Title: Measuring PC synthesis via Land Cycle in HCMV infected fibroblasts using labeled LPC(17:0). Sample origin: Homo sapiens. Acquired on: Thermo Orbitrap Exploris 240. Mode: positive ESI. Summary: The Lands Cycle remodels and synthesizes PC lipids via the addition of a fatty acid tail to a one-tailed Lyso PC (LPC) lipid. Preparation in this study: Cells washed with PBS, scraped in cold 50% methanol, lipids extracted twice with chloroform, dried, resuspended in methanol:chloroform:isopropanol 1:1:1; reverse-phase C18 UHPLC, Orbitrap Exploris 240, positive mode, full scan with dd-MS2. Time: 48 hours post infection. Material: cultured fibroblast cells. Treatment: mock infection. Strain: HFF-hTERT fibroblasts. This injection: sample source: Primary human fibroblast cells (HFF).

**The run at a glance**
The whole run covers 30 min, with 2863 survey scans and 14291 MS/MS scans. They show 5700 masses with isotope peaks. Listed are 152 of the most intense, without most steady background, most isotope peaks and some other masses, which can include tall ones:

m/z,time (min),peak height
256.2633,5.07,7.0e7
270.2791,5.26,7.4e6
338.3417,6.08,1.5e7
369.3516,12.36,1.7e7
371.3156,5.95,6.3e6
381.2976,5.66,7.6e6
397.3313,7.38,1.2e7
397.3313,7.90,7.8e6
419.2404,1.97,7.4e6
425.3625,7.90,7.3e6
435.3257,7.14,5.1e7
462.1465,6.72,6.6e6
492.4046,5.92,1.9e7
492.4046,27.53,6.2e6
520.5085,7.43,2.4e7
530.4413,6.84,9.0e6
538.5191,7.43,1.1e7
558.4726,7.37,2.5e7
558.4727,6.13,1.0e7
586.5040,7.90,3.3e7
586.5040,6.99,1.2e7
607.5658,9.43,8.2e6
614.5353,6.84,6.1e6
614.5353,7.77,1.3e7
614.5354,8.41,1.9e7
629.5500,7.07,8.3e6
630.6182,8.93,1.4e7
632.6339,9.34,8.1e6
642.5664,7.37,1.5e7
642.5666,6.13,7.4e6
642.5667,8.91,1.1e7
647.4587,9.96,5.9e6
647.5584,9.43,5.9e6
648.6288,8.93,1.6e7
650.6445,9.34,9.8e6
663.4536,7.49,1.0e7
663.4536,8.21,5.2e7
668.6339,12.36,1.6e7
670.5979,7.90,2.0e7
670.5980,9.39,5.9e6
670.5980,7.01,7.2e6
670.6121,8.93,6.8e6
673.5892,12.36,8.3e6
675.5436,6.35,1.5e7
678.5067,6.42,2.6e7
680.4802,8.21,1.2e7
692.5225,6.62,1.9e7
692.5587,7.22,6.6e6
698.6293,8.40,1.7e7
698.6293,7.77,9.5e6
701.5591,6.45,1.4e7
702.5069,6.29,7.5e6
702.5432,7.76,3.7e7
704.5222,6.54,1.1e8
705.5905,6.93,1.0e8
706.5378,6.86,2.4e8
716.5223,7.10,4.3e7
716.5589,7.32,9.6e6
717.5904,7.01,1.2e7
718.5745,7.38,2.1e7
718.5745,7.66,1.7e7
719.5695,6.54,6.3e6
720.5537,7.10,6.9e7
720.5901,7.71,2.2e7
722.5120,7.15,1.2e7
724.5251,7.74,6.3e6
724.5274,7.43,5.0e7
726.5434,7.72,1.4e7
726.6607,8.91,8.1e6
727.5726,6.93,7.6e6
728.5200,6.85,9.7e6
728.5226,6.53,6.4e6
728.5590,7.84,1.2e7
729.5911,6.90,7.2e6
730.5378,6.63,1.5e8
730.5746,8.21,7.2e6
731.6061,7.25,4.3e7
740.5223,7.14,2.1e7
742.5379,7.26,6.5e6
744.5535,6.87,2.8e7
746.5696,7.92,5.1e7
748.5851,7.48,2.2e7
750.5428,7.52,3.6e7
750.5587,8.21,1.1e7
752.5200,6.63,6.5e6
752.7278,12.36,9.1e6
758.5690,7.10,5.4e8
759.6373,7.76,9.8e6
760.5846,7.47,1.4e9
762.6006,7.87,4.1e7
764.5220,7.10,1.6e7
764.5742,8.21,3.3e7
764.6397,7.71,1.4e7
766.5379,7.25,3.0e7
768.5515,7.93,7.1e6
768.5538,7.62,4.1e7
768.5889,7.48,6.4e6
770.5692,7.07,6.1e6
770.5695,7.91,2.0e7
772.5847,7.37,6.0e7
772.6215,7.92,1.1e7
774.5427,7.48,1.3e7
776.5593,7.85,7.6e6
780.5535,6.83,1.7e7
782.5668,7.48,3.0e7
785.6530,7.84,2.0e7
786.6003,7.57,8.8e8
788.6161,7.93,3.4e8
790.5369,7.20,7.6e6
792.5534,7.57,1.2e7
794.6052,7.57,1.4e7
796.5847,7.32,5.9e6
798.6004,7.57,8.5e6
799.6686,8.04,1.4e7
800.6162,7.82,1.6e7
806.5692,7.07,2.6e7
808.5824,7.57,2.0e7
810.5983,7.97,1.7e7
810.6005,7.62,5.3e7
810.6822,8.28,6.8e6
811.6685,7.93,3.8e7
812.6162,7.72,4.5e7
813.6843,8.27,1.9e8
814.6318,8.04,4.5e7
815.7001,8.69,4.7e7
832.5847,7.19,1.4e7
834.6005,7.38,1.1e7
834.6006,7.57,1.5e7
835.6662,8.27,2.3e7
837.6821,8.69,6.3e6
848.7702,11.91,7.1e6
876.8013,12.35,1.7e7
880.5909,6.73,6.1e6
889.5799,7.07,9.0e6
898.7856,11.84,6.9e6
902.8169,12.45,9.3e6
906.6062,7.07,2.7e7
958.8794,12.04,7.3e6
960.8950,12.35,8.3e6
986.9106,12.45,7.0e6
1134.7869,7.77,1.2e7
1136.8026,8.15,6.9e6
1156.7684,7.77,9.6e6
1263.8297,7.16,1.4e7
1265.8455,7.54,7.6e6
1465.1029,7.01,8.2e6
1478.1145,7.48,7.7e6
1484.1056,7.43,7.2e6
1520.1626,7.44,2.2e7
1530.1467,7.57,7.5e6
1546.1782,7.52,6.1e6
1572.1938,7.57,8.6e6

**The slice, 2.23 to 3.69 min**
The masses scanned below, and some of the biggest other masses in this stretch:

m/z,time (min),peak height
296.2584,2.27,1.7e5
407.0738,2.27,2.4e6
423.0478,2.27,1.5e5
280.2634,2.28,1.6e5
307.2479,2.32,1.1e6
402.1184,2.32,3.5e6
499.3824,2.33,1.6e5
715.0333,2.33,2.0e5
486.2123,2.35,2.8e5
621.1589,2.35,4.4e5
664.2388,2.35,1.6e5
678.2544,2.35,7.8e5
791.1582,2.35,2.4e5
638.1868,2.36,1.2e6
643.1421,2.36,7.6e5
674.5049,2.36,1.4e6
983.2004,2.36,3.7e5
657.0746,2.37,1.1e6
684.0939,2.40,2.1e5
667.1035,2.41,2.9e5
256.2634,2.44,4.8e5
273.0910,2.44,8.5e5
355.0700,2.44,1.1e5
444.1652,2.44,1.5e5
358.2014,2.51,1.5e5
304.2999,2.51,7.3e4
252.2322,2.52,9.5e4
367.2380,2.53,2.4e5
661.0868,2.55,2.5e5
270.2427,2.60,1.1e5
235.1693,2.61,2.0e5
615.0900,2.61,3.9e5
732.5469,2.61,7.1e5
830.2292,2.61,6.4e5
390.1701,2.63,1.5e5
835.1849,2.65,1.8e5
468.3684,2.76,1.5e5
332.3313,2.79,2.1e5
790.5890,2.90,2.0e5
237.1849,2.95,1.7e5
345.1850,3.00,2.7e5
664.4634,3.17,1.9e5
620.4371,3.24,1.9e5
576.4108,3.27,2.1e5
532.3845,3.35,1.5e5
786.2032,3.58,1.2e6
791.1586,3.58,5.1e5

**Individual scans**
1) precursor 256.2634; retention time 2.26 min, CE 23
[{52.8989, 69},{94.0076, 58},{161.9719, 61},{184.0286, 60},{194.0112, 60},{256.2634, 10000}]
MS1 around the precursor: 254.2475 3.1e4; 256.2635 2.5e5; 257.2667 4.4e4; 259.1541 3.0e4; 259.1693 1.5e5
Tentative composition C16H34NO+.

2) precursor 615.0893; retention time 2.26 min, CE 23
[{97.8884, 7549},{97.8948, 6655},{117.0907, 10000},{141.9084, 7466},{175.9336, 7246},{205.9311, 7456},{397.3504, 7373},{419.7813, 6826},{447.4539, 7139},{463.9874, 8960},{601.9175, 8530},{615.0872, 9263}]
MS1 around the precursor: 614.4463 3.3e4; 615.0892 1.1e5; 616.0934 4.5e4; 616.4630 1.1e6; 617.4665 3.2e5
Tentative composition C30H24KO12+. Another ion of the same compound would help confirm this. Some main peaks are unassigned, so the spectrum may be mixed.

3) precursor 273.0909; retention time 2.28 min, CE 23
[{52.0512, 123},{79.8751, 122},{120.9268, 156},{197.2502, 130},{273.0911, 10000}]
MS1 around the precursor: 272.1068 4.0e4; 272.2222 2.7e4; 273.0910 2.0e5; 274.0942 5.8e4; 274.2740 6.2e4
Tentative composition C19H13O2+. This scan alone may not settle the call.

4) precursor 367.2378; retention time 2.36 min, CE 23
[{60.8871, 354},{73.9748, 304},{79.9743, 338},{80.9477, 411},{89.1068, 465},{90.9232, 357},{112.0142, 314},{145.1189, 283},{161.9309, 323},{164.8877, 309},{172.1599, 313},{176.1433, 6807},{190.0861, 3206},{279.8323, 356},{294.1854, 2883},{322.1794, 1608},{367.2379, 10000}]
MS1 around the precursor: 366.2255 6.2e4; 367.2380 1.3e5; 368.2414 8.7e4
Losses from the precursor: C2H7N to 322.1794. No formula scored well. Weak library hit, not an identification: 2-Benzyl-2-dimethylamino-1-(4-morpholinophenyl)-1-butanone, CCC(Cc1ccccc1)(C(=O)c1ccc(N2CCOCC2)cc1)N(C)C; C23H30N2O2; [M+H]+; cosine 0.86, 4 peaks.

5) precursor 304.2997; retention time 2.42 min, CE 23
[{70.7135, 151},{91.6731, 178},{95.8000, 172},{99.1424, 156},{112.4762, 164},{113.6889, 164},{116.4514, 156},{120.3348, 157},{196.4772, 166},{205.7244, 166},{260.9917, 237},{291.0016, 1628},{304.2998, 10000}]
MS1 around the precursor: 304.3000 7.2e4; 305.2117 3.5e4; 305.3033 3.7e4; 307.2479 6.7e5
Tentative composition C21H38N+.

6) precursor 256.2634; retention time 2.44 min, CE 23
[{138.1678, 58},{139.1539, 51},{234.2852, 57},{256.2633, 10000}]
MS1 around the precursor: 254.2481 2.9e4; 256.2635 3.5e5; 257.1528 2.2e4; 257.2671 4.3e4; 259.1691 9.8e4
Tentative composition C16H34NO+.

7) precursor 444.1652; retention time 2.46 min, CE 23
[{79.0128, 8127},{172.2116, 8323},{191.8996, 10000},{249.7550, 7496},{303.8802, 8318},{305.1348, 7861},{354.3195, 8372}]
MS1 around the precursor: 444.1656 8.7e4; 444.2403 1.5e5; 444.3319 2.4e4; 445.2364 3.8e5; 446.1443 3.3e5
Tentative composition C23H26NO8+. Another ion of the same compound would help confirm this. The spectrum may be mixed.

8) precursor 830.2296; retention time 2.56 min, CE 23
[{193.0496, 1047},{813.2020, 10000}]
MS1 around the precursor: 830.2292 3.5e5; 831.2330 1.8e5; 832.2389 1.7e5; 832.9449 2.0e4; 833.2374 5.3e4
Tentatively O=C1OCCOCCOC(=O)c2ccc(cc2)C(=O)OCCOC(=O)c2ccc(cc2)C(=O)OCCOC(=O)c2ccc(cc2)C(=O)OCCOC(=O)c2ccc1cc2 (C42H36O17, [M+NH4]+).
Fragment ions:
193.0496: C10H9O4+
813.2020: C42H37O17+ (loss of NH3)
Structure candidates for C42H36O17 [M+NH4]+, most likely first:
O=C1OCCOCCOC(=O)c2ccc(cc2)C(=O)OCCOC(=O)c2ccc(cc2)C(=O)OCCOC(=O)c2ccc(cc2)C(=O)OCCOC(=O)c2ccc1cc2 (54%)
other (46%)

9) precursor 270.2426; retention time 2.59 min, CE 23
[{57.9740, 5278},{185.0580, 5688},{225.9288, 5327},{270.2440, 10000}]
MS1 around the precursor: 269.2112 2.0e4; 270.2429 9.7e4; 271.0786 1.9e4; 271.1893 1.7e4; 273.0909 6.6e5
Tentative composition C16H32NO2+.

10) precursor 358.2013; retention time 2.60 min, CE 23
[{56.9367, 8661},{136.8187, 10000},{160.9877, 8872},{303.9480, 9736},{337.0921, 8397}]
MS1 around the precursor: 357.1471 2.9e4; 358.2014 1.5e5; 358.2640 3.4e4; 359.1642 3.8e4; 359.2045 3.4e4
Tentative composition C21H28NO4+.

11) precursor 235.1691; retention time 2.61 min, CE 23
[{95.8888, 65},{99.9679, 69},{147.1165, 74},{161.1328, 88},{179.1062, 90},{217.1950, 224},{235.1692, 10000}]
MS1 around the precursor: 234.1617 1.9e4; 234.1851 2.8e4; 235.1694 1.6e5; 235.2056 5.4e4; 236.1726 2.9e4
Tentative composition C15H23O2+.

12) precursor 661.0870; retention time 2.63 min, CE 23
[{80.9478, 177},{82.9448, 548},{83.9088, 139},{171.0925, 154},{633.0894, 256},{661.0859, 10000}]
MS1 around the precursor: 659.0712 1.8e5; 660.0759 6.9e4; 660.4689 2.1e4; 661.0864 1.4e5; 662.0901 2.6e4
Likely inorganic or metal-containing ion.

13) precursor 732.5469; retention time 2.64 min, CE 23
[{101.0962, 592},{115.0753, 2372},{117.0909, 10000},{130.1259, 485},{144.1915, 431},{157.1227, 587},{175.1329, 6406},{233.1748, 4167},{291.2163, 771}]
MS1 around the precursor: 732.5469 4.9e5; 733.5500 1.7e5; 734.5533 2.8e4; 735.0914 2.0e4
[M+NH4]+ of C36H74O13, probably PPG (12), CC(O)COC(C)COC(C)COC(C)COC(C)COC(C)COC(C)COC(C)COC(C)COC(C)COC(C)COC(C)CO. Likely class: Organooxygen compounds.
Fragment ions:
101.0962: C6H13O+
115.0753: C6H11O2+
117.0909: C6H13O2+
157.1227: C9H17O2+
175.1329: C9H19O3+
233.1748: C12H25O4+
291.2163: C15H31O5+
Structure candidates for C36H74O13 [M+NH4]+, most likely first:
PPG (12), CC(O)COC(C)COC(C)COC(C)COC(C)COC(C)COC(C)COC(C)COC(C)COC(C)COC(C)COC(C)CO (89%)
other (11%)

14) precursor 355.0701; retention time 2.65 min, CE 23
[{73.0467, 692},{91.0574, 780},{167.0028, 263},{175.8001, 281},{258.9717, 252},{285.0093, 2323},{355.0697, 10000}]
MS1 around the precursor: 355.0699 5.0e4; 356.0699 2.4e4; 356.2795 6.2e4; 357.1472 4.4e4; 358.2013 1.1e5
Likely siloxane background ion.

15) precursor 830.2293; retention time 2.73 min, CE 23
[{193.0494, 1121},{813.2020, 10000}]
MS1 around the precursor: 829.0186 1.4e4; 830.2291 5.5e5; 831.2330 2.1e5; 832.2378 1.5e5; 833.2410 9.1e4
Tentatively O=C1OCCOCCOC(=O)c2ccc(cc2)C(=O)OCCOC(=O)c2ccc(cc2)C(=O)OCCOC(=O)c2ccc(cc2)C(=O)OCCOC(=O)c2ccc1cc2 (C42H36O17, [M+NH4]+).
Fragment ions:
193.0494: C10H9O4+
813.2020: C42H37O17+ (loss of NH3)
Structure candidates for C42H36O17 [M+NH4]+, most likely first:
O=C1OCCOCCOC(=O)c2ccc(cc2)C(=O)OCCOC(=O)c2ccc(cc2)C(=O)OCCOC(=O)c2ccc(cc2)C(=O)OCCOC(=O)c2ccc1cc2 (54%)
other (46%)

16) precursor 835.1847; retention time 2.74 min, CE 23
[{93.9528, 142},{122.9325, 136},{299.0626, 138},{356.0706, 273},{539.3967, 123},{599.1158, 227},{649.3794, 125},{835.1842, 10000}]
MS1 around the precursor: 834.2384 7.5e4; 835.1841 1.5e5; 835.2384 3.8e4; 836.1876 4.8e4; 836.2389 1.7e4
Elutes with scan 8, and the two masses fit one molecule, C42H36O17, as [M+NH4]+ there and [M+Na]+ here. The ion is then C42H36NaO17+.

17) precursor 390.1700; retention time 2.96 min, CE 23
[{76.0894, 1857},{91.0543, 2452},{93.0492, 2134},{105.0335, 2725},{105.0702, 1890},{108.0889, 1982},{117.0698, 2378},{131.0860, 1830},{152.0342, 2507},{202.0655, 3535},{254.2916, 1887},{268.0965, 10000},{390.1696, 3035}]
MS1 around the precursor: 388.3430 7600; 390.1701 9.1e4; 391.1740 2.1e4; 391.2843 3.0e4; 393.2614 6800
Level 4: C24H24NO4+.
Fragment ions:
91.0543: C7H7+
105.0335: C7H5O+
105.0702: C8H9+
117.0698: C9H9+
131.0860: C10H11+
152.0342: C7H6NO3+
202.0655: C15H8N+ (loss of C9H16O4)
268.0965: C16H14NO3+ (loss of C8H10O)
390.1696: C24H24NO4+ precursor

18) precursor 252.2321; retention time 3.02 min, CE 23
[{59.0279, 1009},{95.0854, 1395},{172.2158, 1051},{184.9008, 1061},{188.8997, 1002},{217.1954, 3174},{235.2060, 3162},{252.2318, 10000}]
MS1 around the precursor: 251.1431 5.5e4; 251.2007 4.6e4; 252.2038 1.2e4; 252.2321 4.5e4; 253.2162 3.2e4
Composition C16H30NO+; not identified further.
Fragment ions:
95.0854: C7H11+ (loss of C9H19NO)
217.1954: C16H25+ (loss of H2O + NH3)
235.2060: C16H27O+ (loss of NH3)
252.2318: C16H30NO+ precursor

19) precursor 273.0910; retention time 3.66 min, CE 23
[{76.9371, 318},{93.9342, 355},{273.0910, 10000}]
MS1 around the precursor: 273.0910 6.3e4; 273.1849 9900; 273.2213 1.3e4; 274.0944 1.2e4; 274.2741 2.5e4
Tentative composition C19H13O2+. This scan alone may not settle the call.

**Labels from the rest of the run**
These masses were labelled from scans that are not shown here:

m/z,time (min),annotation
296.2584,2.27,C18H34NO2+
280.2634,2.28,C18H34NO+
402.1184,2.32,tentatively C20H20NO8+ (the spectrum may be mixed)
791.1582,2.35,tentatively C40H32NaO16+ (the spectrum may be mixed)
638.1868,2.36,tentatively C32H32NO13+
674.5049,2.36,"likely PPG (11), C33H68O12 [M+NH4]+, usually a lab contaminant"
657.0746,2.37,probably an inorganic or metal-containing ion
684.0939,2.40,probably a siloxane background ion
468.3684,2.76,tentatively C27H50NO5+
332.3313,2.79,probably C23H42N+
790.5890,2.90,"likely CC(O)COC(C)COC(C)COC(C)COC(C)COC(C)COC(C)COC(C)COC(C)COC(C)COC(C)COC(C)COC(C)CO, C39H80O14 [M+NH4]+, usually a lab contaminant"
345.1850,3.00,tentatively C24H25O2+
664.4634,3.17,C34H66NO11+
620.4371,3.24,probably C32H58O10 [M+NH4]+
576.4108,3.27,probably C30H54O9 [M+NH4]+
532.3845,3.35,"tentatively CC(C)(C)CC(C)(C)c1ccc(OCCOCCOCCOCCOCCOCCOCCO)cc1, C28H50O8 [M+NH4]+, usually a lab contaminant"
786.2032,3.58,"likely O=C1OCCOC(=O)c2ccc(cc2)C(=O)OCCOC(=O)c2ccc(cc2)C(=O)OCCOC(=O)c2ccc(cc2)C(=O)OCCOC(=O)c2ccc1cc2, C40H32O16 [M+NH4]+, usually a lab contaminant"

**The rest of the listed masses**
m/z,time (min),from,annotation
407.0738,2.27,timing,probably [M+Na]+ of the molecule that gives 402.1184 (tentatively C20H16O8)
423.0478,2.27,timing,probably [M+K]+ of the molecule that gives 402.1184 (tentatively C20H16O8)
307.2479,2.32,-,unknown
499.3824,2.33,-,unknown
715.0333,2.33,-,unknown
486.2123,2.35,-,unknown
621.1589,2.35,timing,probably [M+H]+ of the molecule that gives 638.1868 (tentatively C32H28O13)
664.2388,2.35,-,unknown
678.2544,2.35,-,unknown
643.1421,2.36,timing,probably [M+Na]+ of the molecule that gives 638.1868 (tentatively C32H28O13)
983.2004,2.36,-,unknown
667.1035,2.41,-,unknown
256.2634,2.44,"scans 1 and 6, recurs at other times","tentatively C16H34NO+ (perhaps background, or a peak's tail)"
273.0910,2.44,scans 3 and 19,tentatively C19H13O2+
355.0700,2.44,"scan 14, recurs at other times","probably a siloxane background ion (perhaps background, or a peak's tail)"
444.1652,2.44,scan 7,tentatively C23H26NO8+ (the spectrum may be mixed)
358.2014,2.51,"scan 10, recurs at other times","tentatively C21H28NO4+ (perhaps background, or a peak's tail)"
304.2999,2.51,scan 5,tentatively C21H38N+
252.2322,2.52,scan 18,C16H30NO+
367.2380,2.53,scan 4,unknown
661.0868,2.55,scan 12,probably an inorganic or metal-containing ion
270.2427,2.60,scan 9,tentatively C16H32NO2+
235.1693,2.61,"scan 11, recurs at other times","tentatively C15H23O2+ (perhaps background, or a peak's tail)"
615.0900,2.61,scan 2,tentatively C30H24KO12+ (the spectrum may be mixed)
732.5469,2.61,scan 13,"likely PPG (12), C36H74O13 [M+NH4]+, usually a lab contaminant"
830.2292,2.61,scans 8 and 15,"tentatively O=C1OCCOCCOC(=O)c2ccc(cc2)C(=O)OCCOC(=O)c2ccc(cc2)C(=O)OCCOC(=O)c2ccc(cc2)C(=O)OCCOC(=O)c2ccc1cc2, C42H36O17 [M+NH4]+, usually a lab contaminant"
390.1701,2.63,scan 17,C24H24NO4+
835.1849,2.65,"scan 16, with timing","probably [M+Na]+ of the molecule that gives 830.2292 (C42H36O17), usually a lab contaminant"
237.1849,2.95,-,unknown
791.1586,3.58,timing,"probably [M+Na]+ of the molecule that gives 786.2032 (C40H32O16), usually a lab contaminant"

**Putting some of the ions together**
- At 2.32 min, 3 masses probably come from one molecule, C20H16O8: 402.1184 [M+NH4]+, 407.0738 [M+Na]+ and 423.0478 [M+K]+.
- At 2.36 min, 3 masses probably come from one molecule, C32H28O13: 638.1868 [M+NH4]+, 621.1589 [M+H]+ and 643.1421 [M+Na]+.
- At 2.61 min, 2 masses probably come from one molecule, tentatively O=C1OCCOCCOC(=O)c2ccc(cc2)C(=O)OCCOC(=O)c2ccc(cc2)C(=O)OCCOC(=O)c2ccc(cc2)C(=O)OCCOC(=O)c2ccc1cc2 (C42H36O17), usually a lab contaminant: 830.2292 [M+NH4]+ and 835.1849 [M+Na]+.
- At 3.58 min, 2 masses probably come from one molecule, likely O=C1OCCOC(=O)c2ccc(cc2)C(=O)OCCOC(=O)c2ccc(cc2)C(=O)OCCOC(=O)c2ccc(cc2)C(=O)OCCOC(=O)c2ccc1cc2 (C40H32O16), usually a lab contaminant: 786.2032 [M+NH4]+ and 791.1586 [M+Na]+.